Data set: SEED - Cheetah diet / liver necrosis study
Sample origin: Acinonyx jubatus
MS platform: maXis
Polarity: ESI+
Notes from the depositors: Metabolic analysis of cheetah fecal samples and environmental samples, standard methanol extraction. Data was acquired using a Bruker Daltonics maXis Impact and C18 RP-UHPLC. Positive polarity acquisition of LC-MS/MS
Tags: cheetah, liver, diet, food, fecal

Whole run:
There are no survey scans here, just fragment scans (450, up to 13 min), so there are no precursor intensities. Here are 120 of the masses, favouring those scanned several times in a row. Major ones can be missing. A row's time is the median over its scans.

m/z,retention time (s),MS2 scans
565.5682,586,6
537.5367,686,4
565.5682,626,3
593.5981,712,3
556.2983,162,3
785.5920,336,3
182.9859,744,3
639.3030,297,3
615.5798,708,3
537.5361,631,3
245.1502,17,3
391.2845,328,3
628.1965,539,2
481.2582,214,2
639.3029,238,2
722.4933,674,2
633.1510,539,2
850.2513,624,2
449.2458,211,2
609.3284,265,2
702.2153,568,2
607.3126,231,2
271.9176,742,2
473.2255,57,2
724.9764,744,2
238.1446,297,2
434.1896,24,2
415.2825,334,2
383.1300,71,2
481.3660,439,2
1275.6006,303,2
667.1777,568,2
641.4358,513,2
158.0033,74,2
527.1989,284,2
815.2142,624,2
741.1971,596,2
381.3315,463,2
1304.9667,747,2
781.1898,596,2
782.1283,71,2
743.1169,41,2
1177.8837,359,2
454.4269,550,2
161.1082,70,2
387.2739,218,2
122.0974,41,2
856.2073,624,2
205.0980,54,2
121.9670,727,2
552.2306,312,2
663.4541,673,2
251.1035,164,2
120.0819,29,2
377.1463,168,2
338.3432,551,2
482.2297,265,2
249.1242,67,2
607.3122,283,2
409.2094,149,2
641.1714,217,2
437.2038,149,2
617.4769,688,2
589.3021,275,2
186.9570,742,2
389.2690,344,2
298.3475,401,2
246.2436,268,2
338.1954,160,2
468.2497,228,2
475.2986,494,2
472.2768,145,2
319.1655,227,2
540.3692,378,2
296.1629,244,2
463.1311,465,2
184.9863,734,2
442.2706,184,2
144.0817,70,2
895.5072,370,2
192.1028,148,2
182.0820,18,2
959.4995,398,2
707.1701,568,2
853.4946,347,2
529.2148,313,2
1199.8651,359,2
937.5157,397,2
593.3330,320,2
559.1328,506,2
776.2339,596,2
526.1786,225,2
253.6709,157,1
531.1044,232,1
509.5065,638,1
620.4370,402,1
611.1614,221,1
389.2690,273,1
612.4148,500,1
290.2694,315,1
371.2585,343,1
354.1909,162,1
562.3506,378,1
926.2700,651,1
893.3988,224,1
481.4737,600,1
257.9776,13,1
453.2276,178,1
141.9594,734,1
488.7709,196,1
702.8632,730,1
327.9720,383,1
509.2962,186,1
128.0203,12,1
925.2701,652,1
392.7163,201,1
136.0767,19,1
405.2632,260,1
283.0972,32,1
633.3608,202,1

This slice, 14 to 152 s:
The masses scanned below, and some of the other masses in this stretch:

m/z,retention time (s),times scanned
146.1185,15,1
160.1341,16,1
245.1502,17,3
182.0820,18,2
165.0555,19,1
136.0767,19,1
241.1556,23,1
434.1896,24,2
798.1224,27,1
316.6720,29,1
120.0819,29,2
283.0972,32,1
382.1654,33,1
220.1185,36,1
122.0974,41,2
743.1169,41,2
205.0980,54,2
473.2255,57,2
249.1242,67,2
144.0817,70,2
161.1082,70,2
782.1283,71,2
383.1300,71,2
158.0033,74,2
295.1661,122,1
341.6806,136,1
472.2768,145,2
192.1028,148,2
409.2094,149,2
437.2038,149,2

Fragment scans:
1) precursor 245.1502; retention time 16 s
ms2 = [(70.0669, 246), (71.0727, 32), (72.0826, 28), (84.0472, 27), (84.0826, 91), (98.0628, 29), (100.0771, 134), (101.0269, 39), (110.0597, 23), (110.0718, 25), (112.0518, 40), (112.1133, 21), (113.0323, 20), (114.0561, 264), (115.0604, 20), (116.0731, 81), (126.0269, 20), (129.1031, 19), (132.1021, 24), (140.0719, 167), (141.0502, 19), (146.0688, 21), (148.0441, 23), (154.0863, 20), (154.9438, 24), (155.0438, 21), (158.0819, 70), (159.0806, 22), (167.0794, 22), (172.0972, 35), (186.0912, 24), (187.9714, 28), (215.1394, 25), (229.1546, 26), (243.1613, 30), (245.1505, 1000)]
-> The ion is C11H21N2O4+. A better scan would help confirm this.

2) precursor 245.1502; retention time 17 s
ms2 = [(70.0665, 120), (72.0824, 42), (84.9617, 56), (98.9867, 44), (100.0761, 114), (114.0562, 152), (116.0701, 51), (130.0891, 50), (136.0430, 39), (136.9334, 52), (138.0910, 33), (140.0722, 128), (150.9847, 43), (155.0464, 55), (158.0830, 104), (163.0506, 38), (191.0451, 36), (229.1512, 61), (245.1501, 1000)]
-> Ion C11H21N2O4+, likely [M+H]+ of C11H20N2O4; structure open.
Chance of each structure for C11H20N2O4 [M+H]+:
- CC(=O)NC1COC(CN2CCOCC2)C1O 5%
- CC1(OCC(=O)N2CCOCC2CO)CNC1 5%
- something else 90%

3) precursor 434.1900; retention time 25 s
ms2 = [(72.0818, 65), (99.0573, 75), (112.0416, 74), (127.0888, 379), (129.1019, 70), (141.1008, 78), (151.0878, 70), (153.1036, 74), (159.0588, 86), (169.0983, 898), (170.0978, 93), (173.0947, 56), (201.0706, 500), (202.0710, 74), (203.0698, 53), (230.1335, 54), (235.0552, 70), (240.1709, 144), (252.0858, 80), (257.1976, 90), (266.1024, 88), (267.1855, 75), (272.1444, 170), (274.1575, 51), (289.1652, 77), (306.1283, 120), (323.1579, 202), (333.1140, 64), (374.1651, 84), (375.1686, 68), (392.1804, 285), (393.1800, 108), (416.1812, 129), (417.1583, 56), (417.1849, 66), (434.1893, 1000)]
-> Losses from the precursor: H2O to 416.1812, C2H2O to 392.1804. Ion C17H32N5O4S2+, likely [M+H]+ of C17H31N5O4S2; structure open.

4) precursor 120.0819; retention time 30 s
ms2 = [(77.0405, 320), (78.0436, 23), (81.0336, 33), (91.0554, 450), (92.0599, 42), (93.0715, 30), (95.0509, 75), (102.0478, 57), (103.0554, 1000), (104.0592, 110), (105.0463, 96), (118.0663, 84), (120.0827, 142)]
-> Losses from the precursor: NH3 to 103.0554. Low-mass fragments fit 118.0663 C8H8N+, 103.0554 C8H7+, 91.0554 C7H7+. Commonly read as 91.0554 (benzyl or tropylium), though other structures fit. Formula: undetermined. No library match.

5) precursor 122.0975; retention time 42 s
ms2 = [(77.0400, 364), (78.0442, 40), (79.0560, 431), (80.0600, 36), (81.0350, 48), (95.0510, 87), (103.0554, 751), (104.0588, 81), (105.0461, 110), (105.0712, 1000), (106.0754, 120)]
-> Losses from the precursor: NH3 to 105.0712, C2H7N to 77.0400. Low-mass fragments fit 105.0712 C8H9+. Formula: undetermined. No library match.

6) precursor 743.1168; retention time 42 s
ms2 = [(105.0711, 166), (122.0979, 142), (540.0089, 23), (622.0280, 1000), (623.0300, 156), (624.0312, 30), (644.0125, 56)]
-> Low-mass fragments fit 122.0979 C8H12N+, 105.0711 C8H9+. Formula: undetermined. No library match.

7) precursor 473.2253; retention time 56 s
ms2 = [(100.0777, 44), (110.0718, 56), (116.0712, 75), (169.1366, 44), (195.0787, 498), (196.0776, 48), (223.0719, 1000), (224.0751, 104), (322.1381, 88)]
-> Tentative composition C20H33N4O9+. This ion alone may not settle the call.

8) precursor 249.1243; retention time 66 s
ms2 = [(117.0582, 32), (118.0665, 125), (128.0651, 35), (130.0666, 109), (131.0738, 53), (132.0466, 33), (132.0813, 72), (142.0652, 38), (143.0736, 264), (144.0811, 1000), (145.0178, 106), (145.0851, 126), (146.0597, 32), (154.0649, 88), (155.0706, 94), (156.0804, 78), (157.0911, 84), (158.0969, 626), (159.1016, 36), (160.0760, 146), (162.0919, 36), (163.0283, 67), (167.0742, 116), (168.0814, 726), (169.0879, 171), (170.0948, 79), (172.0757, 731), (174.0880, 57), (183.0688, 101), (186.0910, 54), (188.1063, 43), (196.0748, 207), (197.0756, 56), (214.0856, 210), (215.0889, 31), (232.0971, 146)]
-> Ion C13H17N2O3+, likely [M+H]+ of C13H16N2O3; structure open.
Chance of each structure for C13H16N2O3 [M+H]+:
- 2-amino-3-[2-(2-hydroxyethyl)-1H-indol-3-yl]propanoic acid, NC(Cc1c(CCO)[nH]c2ccccc12)C(=O)O 26%
- NC(CC12COCC1Nc1ccccc12)C(=O)O 6%
- NC(CC12CCOC1Nc1ccccc12)C(=O)O 4%
- NC(CC12OCCC1Nc1ccccc12)C(=O)O 4%
- something else 60%

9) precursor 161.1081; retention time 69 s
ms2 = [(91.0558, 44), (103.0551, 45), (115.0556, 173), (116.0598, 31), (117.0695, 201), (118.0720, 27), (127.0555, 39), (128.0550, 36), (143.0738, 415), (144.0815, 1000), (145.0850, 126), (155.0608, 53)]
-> Losses from the precursor: NH3 to 144.0815. [M+H]+ of C10H12N2, probably Tryptamine, NCCc1c[nH]c2ccccc12. Likely class: Indoles and derivatives.
Chance of each structure for C10H12N2 [M+H]+:
- Tryptamine, NCCc1c[nH]c2ccccc12 83%
- something else 17%

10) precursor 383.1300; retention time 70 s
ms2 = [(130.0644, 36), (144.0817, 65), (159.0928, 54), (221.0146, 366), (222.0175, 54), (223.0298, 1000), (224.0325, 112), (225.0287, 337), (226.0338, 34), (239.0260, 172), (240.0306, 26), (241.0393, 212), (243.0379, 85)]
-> Low-mass fragments fit 159.0928 C10H11N2+, 144.0817 C10H10N+. Formula: undetermined. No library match.

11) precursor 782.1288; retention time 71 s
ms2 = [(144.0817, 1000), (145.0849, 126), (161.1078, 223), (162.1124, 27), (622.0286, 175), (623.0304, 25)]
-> Low-mass fragments fit 161.1078 C10H13N2+, 144.0817 C10H10N+. Formula: undetermined. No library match.

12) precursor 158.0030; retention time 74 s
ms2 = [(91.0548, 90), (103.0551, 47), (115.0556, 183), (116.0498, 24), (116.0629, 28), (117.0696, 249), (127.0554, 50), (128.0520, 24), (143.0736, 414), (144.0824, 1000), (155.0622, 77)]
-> Formula: undetermined. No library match.

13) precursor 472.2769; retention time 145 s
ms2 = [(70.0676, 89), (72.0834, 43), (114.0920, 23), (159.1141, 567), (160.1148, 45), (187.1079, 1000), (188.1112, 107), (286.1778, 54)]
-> Tentative composition C21H38N5O7+.

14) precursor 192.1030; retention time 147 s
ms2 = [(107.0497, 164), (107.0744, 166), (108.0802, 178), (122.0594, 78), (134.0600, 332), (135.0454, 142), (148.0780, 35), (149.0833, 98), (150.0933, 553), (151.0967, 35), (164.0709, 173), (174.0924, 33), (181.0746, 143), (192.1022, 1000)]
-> Losses from the precursor: C2H2O to 150.0933. Tentative composition C11H14NO2+. A better scan would help confirm this.

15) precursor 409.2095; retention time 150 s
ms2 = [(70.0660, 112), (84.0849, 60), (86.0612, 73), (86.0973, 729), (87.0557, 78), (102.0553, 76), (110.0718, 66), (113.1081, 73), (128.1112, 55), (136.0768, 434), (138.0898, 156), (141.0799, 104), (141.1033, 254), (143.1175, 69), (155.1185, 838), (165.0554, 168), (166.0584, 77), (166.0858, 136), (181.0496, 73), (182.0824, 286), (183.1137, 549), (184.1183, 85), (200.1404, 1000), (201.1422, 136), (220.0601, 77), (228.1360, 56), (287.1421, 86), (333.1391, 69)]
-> [M+H]+ of C19H28N4O6; a weak lead is Asn-Leu-Tyr, CC(C)CC(NC(=O)C(N)CC(N)=O)C(=O)NC(Cc1ccc(O)cc1)C(=O)O or something close to it. Likely class: Polypeptides.
Chance of each structure for C19H28N4O6 [M+H]+:
- Asn-Leu-Tyr, CC(C)CC(NC(=O)C(N)CC(N)=O)C(=O)NC(Cc1ccc(O)cc1)C(=O)O 42%
- Asn-Ile-Tyr, CCC(C)C(NC(=O)C(N)CC(N)=O)C(=O)NC(Cc1ccc(O)cc1)C(=O)O 10%
- something else 48%

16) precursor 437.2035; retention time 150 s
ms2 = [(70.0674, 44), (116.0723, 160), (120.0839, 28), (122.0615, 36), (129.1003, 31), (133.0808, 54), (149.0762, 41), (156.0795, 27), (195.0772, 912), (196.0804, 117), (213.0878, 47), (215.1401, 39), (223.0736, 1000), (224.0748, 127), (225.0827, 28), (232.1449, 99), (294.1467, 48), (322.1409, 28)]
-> Tentative composition C20H29N4O7+.

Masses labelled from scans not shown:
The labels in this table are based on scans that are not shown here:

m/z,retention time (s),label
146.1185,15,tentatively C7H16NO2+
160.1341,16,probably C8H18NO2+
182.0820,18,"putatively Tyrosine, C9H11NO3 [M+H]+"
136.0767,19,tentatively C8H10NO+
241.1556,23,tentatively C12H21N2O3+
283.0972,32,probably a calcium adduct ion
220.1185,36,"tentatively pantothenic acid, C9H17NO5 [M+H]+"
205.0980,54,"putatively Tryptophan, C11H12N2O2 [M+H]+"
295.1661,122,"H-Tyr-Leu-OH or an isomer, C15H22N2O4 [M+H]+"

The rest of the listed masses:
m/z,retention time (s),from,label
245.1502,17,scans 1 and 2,probably C11H20N2O4 [M+H]+
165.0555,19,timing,probably [M+H-NH3]+ of the molecule that gives 182.0820 (putatively Tyrosine)
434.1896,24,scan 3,probably C17H31N5O4S2 [M+H]+
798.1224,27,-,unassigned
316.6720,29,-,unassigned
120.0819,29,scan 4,unassigned
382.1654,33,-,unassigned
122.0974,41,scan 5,unassigned
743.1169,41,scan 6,unassigned
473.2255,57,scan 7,tentatively C20H33N4O9+
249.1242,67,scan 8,probably C13H16N2O3 [M+H]+
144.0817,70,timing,probably [M+H-NH3]+ of the molecule that gives 161.1082 (likely Tryptamine)
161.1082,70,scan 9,"likely Tryptamine, C10H12N2 [M+H]+"
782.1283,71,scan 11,unassigned
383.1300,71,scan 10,unassigned
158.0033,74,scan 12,unassigned
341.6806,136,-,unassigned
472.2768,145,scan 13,tentatively C21H38N5O7+
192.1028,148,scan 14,tentatively C11H14NO2+
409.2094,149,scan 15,"tentatively Asn-Leu-Tyr or an isomer, C19H28N4O6 [M+H]+"
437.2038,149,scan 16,tentatively C20H29N4O7+

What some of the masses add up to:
- At 18 s, 2 masses probably come from one molecule, putatively Tyrosine (C9H11NO3): 182.0820 [M+H]+ and 165.0555 [M+H-NH3]+.
- At 70 s, 2 masses probably come from one molecule, likely Tryptamine (C10H12N2): 161.1082 [M+H]+ and 144.0817 [M+H-NH3]+.